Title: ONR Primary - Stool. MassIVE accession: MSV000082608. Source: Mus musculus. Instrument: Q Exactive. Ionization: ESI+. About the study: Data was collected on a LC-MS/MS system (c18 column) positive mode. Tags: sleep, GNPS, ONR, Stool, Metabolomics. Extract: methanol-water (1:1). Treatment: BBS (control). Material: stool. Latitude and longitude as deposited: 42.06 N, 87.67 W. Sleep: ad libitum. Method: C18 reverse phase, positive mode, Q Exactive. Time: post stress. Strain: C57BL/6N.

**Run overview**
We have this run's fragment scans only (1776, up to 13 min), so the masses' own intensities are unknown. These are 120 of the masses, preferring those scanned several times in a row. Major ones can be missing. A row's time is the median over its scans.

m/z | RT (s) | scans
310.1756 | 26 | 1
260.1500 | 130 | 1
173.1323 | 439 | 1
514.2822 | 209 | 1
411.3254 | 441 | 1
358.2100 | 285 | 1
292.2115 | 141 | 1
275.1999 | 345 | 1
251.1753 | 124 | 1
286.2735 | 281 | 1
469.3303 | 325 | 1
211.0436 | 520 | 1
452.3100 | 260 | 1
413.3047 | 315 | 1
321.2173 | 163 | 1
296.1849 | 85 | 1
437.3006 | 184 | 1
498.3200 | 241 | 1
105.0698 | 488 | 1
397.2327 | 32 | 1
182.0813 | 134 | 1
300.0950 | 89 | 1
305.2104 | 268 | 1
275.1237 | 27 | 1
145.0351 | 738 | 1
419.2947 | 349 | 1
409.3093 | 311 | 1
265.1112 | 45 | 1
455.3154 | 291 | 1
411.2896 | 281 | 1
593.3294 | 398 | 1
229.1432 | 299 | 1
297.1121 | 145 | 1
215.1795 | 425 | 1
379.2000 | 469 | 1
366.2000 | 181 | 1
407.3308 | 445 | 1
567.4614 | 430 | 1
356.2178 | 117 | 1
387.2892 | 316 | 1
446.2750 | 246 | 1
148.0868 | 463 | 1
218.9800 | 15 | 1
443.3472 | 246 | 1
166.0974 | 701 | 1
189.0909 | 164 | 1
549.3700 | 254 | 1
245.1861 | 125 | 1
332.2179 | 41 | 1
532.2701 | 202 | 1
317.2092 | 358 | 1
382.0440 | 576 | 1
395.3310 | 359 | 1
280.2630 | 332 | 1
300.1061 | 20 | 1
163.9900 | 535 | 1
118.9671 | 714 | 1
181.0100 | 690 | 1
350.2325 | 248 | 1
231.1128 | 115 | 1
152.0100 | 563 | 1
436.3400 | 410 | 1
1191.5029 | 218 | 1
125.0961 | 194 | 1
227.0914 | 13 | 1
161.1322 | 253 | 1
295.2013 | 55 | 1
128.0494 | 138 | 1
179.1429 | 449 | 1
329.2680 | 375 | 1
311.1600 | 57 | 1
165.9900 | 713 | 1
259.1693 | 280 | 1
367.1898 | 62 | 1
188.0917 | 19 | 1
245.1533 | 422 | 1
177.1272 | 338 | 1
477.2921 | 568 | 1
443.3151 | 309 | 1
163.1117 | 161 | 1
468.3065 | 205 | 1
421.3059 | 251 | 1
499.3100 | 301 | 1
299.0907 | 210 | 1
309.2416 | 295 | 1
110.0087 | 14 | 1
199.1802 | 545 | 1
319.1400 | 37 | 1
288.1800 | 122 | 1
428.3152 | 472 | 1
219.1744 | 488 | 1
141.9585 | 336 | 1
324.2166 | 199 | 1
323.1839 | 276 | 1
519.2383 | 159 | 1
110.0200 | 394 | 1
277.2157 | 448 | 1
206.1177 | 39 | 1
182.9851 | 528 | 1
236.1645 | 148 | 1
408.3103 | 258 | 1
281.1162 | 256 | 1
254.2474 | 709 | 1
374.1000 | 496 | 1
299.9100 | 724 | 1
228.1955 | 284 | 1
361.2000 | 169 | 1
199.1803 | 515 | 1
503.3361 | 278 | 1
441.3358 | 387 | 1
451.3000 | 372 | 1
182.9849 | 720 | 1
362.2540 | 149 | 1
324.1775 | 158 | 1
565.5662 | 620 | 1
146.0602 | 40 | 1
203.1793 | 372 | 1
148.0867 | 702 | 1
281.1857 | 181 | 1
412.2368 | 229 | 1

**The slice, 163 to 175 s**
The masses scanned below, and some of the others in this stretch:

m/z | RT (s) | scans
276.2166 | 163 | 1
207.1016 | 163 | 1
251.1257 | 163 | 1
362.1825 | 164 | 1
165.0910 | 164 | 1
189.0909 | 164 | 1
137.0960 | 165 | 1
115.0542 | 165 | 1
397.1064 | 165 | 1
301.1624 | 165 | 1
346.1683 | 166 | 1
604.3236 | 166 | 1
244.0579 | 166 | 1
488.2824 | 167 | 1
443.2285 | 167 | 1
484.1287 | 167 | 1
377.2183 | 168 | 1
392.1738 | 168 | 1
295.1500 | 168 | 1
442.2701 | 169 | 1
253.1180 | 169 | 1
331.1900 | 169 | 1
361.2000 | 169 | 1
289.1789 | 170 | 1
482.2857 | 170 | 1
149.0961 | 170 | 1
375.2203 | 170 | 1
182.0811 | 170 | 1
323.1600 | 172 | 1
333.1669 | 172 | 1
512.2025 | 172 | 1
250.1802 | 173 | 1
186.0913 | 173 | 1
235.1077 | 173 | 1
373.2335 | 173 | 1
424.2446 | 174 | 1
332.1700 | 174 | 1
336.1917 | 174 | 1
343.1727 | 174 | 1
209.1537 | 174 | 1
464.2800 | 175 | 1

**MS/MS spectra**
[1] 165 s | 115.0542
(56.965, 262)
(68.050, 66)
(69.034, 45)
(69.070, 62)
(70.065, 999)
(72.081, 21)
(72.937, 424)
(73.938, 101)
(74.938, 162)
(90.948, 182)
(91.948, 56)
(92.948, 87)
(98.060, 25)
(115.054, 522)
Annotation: No annotation.

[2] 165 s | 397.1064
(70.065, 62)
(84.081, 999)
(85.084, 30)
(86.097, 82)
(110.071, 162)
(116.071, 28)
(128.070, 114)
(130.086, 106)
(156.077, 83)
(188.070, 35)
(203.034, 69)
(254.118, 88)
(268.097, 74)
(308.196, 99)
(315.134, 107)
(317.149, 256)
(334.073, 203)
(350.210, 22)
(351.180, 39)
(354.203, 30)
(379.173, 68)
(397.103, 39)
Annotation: Small ions: 156.077 C6H10N3O2+, 130.086 C6H12NO2+, 128.070 C6H10NO2+, 110.071 C5H8N3+, 84.081 C5H10N+. Ranked ion formulas (unconfirmed): C17H21N2O7S+, score 0.24.

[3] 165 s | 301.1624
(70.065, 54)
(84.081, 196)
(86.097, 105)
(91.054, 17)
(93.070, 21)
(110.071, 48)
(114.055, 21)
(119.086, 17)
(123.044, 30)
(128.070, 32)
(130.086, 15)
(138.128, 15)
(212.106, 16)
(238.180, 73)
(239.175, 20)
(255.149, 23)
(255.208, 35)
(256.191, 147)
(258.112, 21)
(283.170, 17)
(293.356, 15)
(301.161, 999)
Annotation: Small ions: 128.070 C6H10NO2+, 110.071 C5H8N3+, 86.097 C5H12N+, 84.081 C5H10N+, 70.065 C4H8N+.

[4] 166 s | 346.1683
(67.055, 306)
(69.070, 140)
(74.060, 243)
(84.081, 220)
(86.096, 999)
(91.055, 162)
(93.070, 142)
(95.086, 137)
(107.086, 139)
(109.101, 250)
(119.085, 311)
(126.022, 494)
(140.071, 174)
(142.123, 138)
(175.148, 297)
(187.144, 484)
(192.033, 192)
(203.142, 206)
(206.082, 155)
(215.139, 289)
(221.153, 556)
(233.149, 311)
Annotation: Small ions: 119.085 C9H11+, 109.101 C8H13+, 86.096 C5H12N+, 74.060 C3H8NO+, 67.055 C5H7+.

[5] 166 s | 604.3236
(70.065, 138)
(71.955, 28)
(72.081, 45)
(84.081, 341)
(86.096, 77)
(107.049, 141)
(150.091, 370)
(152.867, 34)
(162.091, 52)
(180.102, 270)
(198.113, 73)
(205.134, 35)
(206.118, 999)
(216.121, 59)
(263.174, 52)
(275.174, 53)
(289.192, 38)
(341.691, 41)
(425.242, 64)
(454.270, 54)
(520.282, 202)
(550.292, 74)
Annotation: Tentative composition C31H46N3O9+.
Candidates for C31H45N3O9 [M+H]+, with the chance of each:
  O=C(CCc1ccc(O)cc1)NCCCN(CCCCNCC(=O)C(O)C(O)C(O)CO)C(=O)CCc1ccc(O)cc1 (in silico) (0.14)
  none of these (0.86)

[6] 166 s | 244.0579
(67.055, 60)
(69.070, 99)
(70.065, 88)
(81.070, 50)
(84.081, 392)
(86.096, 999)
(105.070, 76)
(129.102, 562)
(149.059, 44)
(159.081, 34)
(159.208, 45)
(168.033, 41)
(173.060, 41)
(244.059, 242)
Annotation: Tentative composition C11H11NNaO4+. This ion alone may not settle the call. Some main peaks are unassigned, so the spectrum may be mixed.

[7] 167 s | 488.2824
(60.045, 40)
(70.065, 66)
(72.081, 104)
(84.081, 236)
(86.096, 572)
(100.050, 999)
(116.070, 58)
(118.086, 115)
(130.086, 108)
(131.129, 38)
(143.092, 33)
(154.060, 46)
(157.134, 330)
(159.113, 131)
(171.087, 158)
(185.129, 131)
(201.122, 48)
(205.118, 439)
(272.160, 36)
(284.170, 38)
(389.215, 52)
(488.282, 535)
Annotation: Small ions: 171.087 C6H11N4O2+, 157.134 C8H17N2O+, 100.050 C3H6N3O+, 86.096 C5H12N+, 84.081 C5H10N+.

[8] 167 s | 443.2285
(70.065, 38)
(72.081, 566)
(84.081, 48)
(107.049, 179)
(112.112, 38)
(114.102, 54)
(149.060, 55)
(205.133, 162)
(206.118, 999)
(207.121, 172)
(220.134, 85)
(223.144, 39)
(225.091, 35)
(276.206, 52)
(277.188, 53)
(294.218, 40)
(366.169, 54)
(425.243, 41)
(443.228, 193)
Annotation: Small ions: 114.102 C5H12N3+, 107.049 C7H7O+, 72.081 C4H10N+. Ranked ion formulas (unconfirmed): C23H31N4O5+, score 0.51. Top candidate: [M+H]+ of C23H30N4O5.

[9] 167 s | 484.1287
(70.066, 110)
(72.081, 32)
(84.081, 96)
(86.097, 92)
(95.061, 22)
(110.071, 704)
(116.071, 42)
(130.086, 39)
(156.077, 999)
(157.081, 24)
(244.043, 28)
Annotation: Small ions: 156.077 C6H10N3O2+, 110.071 C5H8N3+, 86.097 C5H12N+, 84.081 C5H10N+, 70.066 C4H8N+.

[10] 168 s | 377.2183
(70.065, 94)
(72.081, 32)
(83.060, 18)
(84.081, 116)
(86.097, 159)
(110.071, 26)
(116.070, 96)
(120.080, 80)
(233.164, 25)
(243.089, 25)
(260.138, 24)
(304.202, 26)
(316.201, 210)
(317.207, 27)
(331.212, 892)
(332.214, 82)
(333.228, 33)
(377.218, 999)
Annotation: Mass differences fit CH2O2 to 331.212. Ranked ion formulas (unconfirmed): C19H29N4O4+, score 0.84. Top candidate: [M+H]+ of C19H28N4O4. Assuming C19H29N4O4+: fragment formulas: 331.212 C18H27N4O2+, 316.201 C18H26N3O2+, 86.097 C5H12N+, 84.081 C5H10N+.

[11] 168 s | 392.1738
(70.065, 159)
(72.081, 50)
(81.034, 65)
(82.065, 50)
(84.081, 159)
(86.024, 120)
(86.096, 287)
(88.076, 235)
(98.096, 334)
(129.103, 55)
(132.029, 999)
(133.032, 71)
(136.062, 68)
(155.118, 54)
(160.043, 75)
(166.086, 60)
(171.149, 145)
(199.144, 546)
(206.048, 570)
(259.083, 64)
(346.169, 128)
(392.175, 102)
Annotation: Mass differences fit CH2O2 to 346.169. Small ions: 98.096 C6H12N+, 88.076 C4H10NO+, 86.096 C5H12N+, 84.081 C5H10N+, 70.065 C4H8N+.

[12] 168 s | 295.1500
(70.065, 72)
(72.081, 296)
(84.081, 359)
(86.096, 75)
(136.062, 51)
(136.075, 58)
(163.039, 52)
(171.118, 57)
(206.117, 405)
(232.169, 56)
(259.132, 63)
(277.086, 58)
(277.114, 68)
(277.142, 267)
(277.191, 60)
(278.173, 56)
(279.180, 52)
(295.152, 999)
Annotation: Small ions: 136.062 C5H6N5+, 86.096 C5H12N+, 84.081 C5H10N+, 72.081 C4H10N+, 70.065 C4H8N+.

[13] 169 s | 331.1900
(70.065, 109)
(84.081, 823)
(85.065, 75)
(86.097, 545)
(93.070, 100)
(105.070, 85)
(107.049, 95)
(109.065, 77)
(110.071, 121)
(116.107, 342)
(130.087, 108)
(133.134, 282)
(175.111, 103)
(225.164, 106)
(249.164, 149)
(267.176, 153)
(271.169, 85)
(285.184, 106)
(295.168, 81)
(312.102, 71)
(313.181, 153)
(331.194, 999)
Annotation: Mass differences fit CH2O2 to 285.184, C2H4O2 to 271.169. Small ions: 133.134 C6H17N2O+, 116.107 C6H14NO+, 110.071 C5H8N3+, 86.097 C5H12N+, 84.081 C5H10N+.

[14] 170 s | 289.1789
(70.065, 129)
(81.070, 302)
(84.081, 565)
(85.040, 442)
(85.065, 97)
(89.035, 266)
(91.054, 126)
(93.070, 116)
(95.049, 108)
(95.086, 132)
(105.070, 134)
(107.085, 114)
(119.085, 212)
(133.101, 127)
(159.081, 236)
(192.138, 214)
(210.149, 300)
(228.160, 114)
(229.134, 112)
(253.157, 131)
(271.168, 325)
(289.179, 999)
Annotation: Mass differences fit H2O to 271.168. Small ions: 119.085 C9H11+, 105.070 C8H9+, 85.040 C3H5N2O+, 84.081 C5H10N+, 81.070 C6H9+.

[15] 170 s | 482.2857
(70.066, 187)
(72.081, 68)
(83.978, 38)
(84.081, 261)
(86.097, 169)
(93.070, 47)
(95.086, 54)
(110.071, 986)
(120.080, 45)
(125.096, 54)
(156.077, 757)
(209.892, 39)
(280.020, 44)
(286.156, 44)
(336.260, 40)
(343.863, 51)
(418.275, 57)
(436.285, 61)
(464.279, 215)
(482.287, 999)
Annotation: Small ions: 156.077 C6H10N3O2+, 110.071 C5H8N3+, 86.097 C5H12N+, 84.081 C5H10N+, 70.066 C4H8N+. Ranked ion formulas (unconfirmed): C24H40N3O7+, score 0.64. Top candidate: [M+H]+ of C24H39N3O7.

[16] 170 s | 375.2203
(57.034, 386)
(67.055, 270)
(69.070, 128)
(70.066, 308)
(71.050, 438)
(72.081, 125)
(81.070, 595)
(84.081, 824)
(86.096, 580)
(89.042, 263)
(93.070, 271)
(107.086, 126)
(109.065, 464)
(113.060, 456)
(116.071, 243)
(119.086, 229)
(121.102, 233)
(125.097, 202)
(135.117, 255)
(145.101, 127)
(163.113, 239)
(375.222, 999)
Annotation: Small ions: 113.060 C6H9O2+, 109.065 C7H9O+, 86.096 C5H12N+, 84.081 C5H10N+, 81.070 C6H9+.

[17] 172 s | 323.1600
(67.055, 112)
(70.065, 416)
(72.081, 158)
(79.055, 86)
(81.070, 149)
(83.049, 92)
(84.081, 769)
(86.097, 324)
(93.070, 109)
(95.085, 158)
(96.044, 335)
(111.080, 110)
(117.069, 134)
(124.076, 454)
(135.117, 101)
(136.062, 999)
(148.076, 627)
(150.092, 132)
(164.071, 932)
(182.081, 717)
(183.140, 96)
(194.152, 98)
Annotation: Tentative composition C16H23N2O5+. This ion alone may not settle the call.

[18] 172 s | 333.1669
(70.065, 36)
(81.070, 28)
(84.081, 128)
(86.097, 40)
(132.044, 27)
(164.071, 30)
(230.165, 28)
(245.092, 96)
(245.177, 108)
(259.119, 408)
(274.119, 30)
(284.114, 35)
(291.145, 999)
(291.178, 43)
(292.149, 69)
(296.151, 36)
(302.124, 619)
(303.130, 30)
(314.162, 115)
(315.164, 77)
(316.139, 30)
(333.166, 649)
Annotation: Mass differences fit CH5N to 302.124. Tentative composition C15H21N6O3+. A better scan would help confirm this.

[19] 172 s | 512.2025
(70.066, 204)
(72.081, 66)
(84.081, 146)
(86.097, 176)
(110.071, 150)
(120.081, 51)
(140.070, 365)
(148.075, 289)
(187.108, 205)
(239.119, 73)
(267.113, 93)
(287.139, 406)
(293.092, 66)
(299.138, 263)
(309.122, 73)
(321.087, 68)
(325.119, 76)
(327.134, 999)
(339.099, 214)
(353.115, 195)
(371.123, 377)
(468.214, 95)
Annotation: Fragments: 371.123 C19H19N2O6+, 327.134 C18H19N2O4+, 299.138 C17H19N2O3+, 287.139 C16H19N2O3+, 148.075 C9H10NO+, 140.070 C7H10NO2+. Tentative composition C26H30N3O8+.

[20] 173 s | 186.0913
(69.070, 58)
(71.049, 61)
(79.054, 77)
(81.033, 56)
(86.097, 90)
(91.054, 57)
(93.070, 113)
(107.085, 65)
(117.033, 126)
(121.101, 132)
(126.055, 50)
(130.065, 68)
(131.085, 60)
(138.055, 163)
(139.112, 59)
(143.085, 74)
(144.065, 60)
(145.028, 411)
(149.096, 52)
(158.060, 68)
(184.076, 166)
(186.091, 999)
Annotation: Mass differences fit C2H4 to 158.060, HNCO to 143.085. Small ions: 143.085 C11H11+, 130.065 C9H8N+, 121.101 C9H13+, 93.070 C7H9+, 79.054 C6H7+.

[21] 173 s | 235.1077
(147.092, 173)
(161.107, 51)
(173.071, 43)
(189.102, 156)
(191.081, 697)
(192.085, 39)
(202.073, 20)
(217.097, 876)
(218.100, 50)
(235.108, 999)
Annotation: Mass differences fit H2O to 217.097, CH2O2 to 189.102. Peaks explained: 217.097 C12H13N2O2+, 191.081 C10H11N2O2+, 189.102 C11H13N2O+, 147.092 C9H11N2+. Tentatively 4-(2-hydroxyethyl)-6,7-dimethyl-1H-quinoxaline-2,3-dione, Cc1cc2[nH]c(=O)c(=O)n(CCO)c2cc1C (C12H14N2O3, [M+H]+).
Candidates for C12H14N2O3 [M+H]+, with the chance of each:
  4-(2-hydroxyethyl)-6,7-dimethyl-1H-quinoxaline-2,3-dione, Cc1cc2[nH]c(=O)c(=O)n(CCO)c2cc1C (0.56)
  none of these (0.44)

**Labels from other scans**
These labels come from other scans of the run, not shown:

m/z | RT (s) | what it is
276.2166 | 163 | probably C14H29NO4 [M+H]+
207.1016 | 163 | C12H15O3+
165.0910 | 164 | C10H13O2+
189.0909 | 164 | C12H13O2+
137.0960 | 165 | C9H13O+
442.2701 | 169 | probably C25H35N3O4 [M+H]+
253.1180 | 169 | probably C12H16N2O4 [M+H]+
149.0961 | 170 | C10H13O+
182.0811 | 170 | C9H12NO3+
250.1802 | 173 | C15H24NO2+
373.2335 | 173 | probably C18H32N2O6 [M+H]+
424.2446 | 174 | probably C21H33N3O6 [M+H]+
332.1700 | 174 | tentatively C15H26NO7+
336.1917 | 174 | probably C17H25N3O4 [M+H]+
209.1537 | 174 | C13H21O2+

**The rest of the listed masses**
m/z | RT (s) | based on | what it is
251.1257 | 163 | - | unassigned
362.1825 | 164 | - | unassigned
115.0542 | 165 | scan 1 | unassigned
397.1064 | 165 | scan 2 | unassigned
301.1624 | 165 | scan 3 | unassigned
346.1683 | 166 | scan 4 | unassigned
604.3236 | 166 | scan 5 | tentatively C31H46N3O9+
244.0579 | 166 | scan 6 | tentatively C11H11NNaO4+ (the spectrum may be mixed)
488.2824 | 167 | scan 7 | unassigned
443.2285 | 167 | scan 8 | unassigned
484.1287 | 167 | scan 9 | unassigned
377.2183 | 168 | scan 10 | unassigned
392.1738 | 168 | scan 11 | unassigned
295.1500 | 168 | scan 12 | unassigned
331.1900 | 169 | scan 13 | unassigned
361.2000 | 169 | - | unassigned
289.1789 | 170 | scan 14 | unassigned
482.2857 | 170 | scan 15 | unassigned
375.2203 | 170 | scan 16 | unassigned
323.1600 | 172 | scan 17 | tentatively C16H23N2O5+
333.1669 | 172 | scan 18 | tentatively C15H21N6O3+
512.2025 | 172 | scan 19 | tentatively C26H30N3O8+
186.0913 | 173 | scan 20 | unassigned
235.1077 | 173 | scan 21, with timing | tentatively 4-(2-hydroxyethyl)-6,7-dimethyl-1H-quinoxaline-2,3-dione, C12H14N2O3 [M+H]+, though it may just be [M+H-H2O]+ of the molecule that gives 253.1180 (C12H16N2O4)
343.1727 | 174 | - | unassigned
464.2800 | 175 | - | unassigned